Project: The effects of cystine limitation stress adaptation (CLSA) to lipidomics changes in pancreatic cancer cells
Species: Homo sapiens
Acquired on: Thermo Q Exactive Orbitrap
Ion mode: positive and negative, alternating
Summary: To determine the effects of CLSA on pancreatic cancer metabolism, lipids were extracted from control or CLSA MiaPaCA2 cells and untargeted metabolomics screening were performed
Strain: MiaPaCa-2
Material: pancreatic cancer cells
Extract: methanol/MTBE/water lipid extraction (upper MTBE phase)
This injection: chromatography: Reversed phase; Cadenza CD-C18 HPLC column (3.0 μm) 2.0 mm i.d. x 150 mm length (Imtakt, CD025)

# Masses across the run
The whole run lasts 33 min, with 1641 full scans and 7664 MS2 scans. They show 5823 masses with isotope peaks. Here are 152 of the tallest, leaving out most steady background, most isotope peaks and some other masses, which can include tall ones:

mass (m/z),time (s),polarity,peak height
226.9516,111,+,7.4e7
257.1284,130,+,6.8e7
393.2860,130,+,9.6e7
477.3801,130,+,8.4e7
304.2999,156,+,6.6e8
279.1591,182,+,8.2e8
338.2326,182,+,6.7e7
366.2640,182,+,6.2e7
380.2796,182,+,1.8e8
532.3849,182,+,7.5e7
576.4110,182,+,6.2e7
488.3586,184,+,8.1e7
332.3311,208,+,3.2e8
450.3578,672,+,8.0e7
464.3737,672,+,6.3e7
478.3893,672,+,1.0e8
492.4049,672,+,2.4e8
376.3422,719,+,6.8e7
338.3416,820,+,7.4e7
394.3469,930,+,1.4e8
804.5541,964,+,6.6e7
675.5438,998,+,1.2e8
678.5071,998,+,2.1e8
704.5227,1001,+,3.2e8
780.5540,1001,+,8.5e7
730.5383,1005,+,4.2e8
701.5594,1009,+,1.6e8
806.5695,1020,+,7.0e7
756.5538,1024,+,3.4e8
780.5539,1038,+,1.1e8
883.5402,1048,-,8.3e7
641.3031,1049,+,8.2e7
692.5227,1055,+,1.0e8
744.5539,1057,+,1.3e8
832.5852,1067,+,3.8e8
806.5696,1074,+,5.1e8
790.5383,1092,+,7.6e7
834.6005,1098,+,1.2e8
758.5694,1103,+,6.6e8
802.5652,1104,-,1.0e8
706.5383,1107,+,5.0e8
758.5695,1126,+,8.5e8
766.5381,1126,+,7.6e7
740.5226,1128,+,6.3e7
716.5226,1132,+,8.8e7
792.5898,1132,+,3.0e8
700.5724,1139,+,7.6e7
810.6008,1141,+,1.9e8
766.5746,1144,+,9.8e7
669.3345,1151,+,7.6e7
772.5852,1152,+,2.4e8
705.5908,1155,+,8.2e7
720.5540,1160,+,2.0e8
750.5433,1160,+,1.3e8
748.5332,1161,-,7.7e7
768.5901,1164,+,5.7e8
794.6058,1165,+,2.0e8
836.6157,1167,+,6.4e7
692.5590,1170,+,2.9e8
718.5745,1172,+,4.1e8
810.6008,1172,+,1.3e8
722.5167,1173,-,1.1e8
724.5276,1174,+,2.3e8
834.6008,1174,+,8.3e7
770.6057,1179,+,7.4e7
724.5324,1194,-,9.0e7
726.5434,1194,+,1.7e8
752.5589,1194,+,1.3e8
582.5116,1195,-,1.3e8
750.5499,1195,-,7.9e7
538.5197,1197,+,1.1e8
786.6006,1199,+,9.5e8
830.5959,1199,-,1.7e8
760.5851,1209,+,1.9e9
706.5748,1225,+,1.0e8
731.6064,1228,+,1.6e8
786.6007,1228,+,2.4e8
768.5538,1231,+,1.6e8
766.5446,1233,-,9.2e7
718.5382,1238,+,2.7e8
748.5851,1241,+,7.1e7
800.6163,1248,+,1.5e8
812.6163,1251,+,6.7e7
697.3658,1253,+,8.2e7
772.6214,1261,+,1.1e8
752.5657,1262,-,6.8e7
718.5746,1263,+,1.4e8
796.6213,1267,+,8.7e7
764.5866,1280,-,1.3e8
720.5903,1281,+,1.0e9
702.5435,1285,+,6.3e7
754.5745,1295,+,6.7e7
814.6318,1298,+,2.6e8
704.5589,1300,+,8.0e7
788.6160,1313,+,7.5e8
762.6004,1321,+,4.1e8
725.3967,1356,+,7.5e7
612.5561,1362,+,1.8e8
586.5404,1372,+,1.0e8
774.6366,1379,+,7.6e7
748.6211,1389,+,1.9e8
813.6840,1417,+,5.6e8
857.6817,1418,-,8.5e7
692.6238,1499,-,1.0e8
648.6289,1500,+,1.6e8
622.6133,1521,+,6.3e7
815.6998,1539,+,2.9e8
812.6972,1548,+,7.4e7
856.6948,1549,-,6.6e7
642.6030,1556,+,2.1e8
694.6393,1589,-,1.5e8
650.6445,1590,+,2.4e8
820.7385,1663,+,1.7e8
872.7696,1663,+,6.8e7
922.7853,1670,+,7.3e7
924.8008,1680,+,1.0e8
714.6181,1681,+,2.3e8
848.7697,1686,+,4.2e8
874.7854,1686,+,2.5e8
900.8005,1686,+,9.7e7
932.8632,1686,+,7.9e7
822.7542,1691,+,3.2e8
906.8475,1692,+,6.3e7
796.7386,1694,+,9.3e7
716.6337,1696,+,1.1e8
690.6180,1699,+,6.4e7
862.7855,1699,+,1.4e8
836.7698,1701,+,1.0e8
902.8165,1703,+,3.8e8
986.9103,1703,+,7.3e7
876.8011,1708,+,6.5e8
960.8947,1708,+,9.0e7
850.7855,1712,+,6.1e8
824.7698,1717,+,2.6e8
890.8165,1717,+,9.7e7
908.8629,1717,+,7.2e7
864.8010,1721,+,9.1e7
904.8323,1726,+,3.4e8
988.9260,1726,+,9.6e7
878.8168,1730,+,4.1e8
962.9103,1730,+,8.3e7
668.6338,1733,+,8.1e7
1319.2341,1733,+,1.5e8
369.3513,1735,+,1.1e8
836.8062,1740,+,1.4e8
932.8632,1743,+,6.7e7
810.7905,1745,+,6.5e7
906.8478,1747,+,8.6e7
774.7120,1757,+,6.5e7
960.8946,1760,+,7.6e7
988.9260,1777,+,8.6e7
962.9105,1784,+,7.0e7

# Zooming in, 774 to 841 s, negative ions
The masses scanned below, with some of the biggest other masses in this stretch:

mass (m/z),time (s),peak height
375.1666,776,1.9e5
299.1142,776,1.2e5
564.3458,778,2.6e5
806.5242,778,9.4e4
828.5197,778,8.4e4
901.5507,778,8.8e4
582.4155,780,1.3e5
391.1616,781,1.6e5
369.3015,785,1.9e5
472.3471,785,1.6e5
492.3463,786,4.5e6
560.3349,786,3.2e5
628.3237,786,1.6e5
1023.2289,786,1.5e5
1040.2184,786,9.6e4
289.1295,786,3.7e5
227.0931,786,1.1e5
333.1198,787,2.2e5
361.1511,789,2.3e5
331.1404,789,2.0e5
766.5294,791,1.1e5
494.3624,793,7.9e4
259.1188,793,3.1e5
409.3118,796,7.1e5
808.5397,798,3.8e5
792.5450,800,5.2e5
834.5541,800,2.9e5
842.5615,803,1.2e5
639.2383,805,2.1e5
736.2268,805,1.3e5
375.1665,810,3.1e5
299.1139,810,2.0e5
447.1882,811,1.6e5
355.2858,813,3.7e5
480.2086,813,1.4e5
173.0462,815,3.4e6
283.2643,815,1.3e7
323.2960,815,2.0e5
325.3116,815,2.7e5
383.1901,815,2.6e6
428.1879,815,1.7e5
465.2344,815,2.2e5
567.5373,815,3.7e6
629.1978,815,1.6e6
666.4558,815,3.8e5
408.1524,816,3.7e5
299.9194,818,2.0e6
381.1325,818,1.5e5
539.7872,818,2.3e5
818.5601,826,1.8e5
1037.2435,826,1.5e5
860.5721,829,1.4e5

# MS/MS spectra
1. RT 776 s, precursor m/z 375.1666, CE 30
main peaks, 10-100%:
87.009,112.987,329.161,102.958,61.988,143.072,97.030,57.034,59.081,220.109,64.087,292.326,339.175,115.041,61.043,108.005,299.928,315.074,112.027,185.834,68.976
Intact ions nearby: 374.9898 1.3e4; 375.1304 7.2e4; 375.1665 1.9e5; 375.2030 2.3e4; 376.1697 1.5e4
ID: Neutral losses: CH2O2 to 329.161. Low-mass fragments fit 97.030 C5H5O2-, 87.009 C3H3O3-, 57.034 C3H5O-.

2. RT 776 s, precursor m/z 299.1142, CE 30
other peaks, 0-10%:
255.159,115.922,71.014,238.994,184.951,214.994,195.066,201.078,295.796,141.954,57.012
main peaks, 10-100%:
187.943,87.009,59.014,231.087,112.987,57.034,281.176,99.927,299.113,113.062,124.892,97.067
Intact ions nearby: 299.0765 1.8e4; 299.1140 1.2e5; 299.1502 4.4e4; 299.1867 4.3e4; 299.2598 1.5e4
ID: Low-mass fragments fit 97.067 C6H9O-, 87.009 C3H3O3-, 71.014 C3H3O2-, 59.014 C2H3O2-, 57.034 C3H5O-. The spectrum may be mixed.

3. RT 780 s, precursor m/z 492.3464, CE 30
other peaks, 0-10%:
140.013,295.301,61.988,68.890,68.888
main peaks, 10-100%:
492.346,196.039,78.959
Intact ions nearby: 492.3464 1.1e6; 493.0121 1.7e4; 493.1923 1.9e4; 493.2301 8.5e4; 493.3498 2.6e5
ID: Tentatively the lipid LPE O-20:1 (C25H52NO6P, [M-H]-).
Fragment ions:
- 492.346 = precursor
- 295.301 = C20H39O- (C5H12NO5P lost)
- 196.039 = C5H11NO5P-
- 140.013 = C2H7NO4P-
- 78.959 = O3P-

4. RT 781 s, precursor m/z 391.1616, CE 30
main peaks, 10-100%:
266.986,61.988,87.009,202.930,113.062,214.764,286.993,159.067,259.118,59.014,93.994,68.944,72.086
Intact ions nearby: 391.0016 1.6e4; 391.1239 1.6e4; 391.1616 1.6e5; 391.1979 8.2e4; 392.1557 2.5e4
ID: Neutral losses: C5H8O4 to 259.118. Low-mass fragments fit 87.009 C3H3O3-, 59.014 C2H3O2-.

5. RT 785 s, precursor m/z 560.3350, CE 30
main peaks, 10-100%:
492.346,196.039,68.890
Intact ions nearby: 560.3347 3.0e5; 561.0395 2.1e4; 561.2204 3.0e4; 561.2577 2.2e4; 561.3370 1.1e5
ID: Elutes with scan 3, and the two masses fit one molecule, C25H52NO6P, as [M-H]- there and [M-H+HCOONa]- here. Without that clue: Candidate ion formulas, none certain: C28H51NO8P-, score 0.79; C30H46N3O7-, score 0.10. The first would be C28H52NO8P as [M-H]-.

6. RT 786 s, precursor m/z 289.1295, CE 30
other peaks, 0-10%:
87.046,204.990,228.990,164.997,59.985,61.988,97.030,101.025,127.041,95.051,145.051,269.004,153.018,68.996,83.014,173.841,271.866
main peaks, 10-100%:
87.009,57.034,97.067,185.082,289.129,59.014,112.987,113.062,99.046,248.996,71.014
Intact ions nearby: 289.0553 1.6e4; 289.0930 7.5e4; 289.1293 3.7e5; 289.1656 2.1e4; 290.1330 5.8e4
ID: Ion formula probably C13H21O7-.
Fragment ions:
- 289.129 = precursor
- 185.082 = C9H13O4- (C4H8O3 lost)
- 145.051 = C6H9O4- (C7H12O3 lost)
- 127.041 = C6H7O3- (C7H14O4 lost)
- 113.062 = C6H9O2- (C7H12O5 lost)
- 101.025 = C4H5O3- (C9H16O4 lost)
- 99.046 = C5H7O2- (C8H14O5 lost)
- 97.067 = C6H9O- (C7H12O6 lost)
- 97.030 = C5H5O2- (C8H16O5 lost)
- 95.051 = C6H7O- (C7H14O6 lost)
- 87.046 = C4H7O2-
- 87.009 = C3H3O3-
- 83.014 = C4H3O2-
- 71.014 = C3H3O2-
- 59.014 = C2H3O2-
- 57.034 = C3H5O-

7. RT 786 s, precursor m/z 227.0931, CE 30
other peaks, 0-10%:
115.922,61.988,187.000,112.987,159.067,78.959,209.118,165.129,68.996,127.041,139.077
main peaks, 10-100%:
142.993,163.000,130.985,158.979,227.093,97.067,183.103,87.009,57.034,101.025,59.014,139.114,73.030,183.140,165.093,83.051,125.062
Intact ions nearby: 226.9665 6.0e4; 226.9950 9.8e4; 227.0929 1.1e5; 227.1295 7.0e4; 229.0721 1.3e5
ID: Ion formula probably C11H15O5-. This ion alone may not settle the call. The spectrum may be mixed.

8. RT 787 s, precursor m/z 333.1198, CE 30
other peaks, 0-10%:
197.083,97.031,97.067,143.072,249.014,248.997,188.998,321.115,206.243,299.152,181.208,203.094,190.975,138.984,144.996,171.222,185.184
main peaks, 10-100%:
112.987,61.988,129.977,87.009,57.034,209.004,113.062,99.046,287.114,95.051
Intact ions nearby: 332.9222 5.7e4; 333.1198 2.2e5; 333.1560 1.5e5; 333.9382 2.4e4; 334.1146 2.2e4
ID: Ion formula probably C14H21O9-. This ion alone may not settle the call. The spectrum may be mixed.

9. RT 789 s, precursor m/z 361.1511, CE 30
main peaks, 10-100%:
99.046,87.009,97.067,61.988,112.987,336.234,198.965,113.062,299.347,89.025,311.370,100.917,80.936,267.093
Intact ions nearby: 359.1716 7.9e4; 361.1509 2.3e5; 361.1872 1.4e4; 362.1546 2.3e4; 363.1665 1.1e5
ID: Low-mass fragments fit 89.025 C3H5O3-, 87.009 C3H3O3-. Commonly read as 89.025 (lactate), though other structures fit.

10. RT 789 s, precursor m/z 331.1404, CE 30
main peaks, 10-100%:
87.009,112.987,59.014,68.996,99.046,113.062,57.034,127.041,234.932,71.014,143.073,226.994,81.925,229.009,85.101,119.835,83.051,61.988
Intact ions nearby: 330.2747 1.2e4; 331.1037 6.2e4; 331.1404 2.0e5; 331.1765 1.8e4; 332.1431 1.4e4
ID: Low-mass fragments fit 87.009 C3H3O3-, 83.051 C5H7O-, 71.014 C3H3O2-, 59.014 C2H3O2-, 57.034 C3H5O-.

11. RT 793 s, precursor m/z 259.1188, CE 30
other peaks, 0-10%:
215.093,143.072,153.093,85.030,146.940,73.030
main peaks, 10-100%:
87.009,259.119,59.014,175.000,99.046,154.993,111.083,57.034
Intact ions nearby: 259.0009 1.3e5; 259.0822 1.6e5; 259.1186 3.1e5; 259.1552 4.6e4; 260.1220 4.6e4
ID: Ion formula probably C12H19O6-. The spectrum may be mixed.
Fragment ions:
- 259.119 = precursor
- 215.093 = C10H15O5- (C2H4O lost)
- 143.072 = C7H11O3- (C5H8O3 lost)
- 111.083 = C7H11O- (C5H8O5 lost)
- 99.046 = C5H7O2- (C7H12O4 lost)
- 87.009 = C3H3O3- (C9H16O3 lost)
- 85.030 = C4H5O2- (C8H14O4 lost)
- 73.030 = C3H5O2- (C9H14O4 lost)
- 59.014 = C2H3O2-
- 57.034 = C3H5O-

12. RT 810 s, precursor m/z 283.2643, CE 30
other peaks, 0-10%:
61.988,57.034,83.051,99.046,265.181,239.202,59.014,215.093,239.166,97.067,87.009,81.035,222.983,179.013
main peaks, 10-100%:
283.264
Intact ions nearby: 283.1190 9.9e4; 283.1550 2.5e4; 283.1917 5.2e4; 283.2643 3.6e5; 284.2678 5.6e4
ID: Ion formula C18H35O2-; adduct and structure open. This scan alone may not settle the call.

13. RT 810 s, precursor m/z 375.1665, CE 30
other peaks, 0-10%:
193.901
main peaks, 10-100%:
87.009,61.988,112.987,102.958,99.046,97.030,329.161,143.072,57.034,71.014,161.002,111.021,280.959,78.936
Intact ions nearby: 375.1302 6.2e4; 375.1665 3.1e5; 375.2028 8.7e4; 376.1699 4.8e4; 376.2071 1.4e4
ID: Candidate ion formulas, none certain: C18H23N4O5-, score 0.08. Neutral losses: CH2O2 to 329.161. Low-mass fragments fit 143.072 C7H11O3-, 97.030 C5H5O2-, 87.009 C3H3O3-, 71.014 C3H3O2-, 57.034 C3H5O-.

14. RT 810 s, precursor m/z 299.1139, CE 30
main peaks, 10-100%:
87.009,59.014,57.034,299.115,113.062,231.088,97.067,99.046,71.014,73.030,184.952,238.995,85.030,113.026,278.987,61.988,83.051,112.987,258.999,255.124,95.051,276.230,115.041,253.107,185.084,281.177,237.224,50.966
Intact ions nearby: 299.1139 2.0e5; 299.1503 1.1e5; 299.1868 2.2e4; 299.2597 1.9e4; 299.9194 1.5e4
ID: Ion formula probably C14H19O7-.
Fragment ions:
- 299.115 = precursor
- 255.124 = C13H19O5- (CO2 lost)
- 231.088 = C10H15O6- (C4H4O lost)
- 95.051 = C6H7O-
- 87.009 = C3H3O3-
- 85.030 = C4H5O2-
- 83.051 = C5H7O-
- 73.030 = C3H5O2-
- 71.014 = C3H3O2-
- 59.014 = C2H3O2-
- 57.034 = C3H5O-

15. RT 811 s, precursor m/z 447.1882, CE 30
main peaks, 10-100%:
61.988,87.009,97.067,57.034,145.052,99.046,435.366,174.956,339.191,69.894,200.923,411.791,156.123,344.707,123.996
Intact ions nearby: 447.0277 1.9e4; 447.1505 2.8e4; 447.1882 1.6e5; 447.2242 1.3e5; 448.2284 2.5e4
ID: Low-mass fragments fit 87.009 C3H3O3-, 57.034 C3H5O-. The spectrum may be mixed.

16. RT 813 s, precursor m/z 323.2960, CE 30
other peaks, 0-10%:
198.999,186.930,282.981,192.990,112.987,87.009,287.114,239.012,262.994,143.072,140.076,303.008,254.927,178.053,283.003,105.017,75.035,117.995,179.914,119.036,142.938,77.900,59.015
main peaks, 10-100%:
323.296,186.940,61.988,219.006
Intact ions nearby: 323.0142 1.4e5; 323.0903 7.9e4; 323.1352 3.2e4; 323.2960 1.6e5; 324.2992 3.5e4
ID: Ion formula probably C21H39O2-. This ion alone may not settle the call. The spectrum may be mixed.

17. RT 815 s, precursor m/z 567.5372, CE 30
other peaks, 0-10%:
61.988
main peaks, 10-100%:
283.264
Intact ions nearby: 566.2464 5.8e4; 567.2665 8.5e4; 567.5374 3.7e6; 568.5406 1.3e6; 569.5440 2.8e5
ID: Ion formula C36H71O4-; adduct and structure open.
Fragment ions:
- 283.264 = C18H35O2-

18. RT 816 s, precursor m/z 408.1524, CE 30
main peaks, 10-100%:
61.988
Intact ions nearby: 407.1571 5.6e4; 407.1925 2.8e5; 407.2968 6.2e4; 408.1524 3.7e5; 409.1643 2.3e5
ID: Candidate ion formulas, none certain: C16H26NO11-, score 0.38.

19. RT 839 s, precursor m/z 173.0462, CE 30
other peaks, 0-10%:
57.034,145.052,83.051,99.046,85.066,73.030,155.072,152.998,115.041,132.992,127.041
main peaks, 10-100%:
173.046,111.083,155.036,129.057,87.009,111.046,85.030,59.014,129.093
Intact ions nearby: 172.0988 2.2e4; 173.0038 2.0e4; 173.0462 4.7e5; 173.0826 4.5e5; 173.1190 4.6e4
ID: Ion formula C7H9O5-; adduct and structure open. The spectrum may be mixed.
Fragment ions:
- 173.046 = precursor
- 155.036 = C7H7O4- (H2O lost)
- 145.052 = C6H9O4- (CO lost)
- 129.057 = C6H9O3- (CO2 lost)
- 127.041 = C6H7O3- (CH2O2 lost)
- 115.041 = C5H7O3- (C2H2O2 lost)
- 111.046 = C6H7O2- (CH2O3 lost)
- 99.046 = C5H7O2- (C2H2O3 lost)
- 87.009 = C3H3O3- (C4H6O2 lost)
- 85.066 = C5H9O- (C2O4 lost)
- 85.030 = C4H5O2- (C3H4O3 lost)
- 83.051 = C5H7O- (C2H2O4 lost)
- 73.030 = C3H5O2- (C4H4O3 lost)
- 59.014 = C2H3O2- (C5H6O3 lost)
- 57.034 = C3H5O- (C4H4O4 lost)

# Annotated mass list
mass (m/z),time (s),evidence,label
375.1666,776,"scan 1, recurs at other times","unknown (perhaps background, or a peak's tail)"
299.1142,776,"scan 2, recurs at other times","unknown (perhaps background, or a peak's tail)"
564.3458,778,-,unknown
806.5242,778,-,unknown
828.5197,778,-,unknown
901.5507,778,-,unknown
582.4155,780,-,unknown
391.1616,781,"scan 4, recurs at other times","unknown (perhaps background, or a peak's tail)"
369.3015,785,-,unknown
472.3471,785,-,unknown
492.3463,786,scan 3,"tentatively LPE O-20:1, C25H52NO6P [M-H]-"
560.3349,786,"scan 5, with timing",probably [M-H+HCOONa]- of the molecule that gives 492.3463 (tentatively LPE O-20:1)
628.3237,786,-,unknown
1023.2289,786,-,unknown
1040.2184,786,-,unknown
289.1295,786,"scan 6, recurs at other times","tentatively C13H21O7- (perhaps background, or a peak's tail)"
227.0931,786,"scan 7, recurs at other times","tentatively C11H15O5- (the spectrum may be mixed) (perhaps background, or a peak's tail)"
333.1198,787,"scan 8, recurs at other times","tentatively C14H21O9- (the spectrum may be mixed) (perhaps background, or a peak's tail)"
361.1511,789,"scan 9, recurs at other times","unknown (perhaps background, or a peak's tail)"
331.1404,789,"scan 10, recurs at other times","unknown (perhaps background, or a peak's tail)"
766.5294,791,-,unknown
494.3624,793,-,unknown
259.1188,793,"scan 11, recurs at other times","tentatively C12H19O6- (the spectrum may be mixed) (perhaps background, or a peak's tail)"
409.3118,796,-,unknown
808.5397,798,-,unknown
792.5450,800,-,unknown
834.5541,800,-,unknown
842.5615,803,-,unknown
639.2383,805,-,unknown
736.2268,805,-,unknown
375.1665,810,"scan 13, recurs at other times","unknown (perhaps background, or a peak's tail)"
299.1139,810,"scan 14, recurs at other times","tentatively C14H19O7- (perhaps background, or a peak's tail)"
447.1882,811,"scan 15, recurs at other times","unknown (perhaps background, or a peak's tail)"
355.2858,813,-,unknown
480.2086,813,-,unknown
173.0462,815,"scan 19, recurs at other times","C7H9O5- (the spectrum may be mixed) (perhaps background, or a peak's tail)"
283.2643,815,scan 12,probably C18H35O2-
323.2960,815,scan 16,tentatively C21H39O2- (the spectrum may be mixed)
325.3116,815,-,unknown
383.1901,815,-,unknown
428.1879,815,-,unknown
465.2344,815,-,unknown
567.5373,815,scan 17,C36H71O4-
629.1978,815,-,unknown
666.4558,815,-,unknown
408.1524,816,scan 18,unknown
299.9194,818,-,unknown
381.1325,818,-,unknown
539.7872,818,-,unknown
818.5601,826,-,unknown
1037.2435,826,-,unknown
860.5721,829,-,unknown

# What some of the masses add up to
- At 786 s, 2 masses probably come from one molecule, tentatively LPE O-20:1 (C25H52NO6P): 492.3463 [M-H]- and 560.3349 [M-H+HCOONa]-.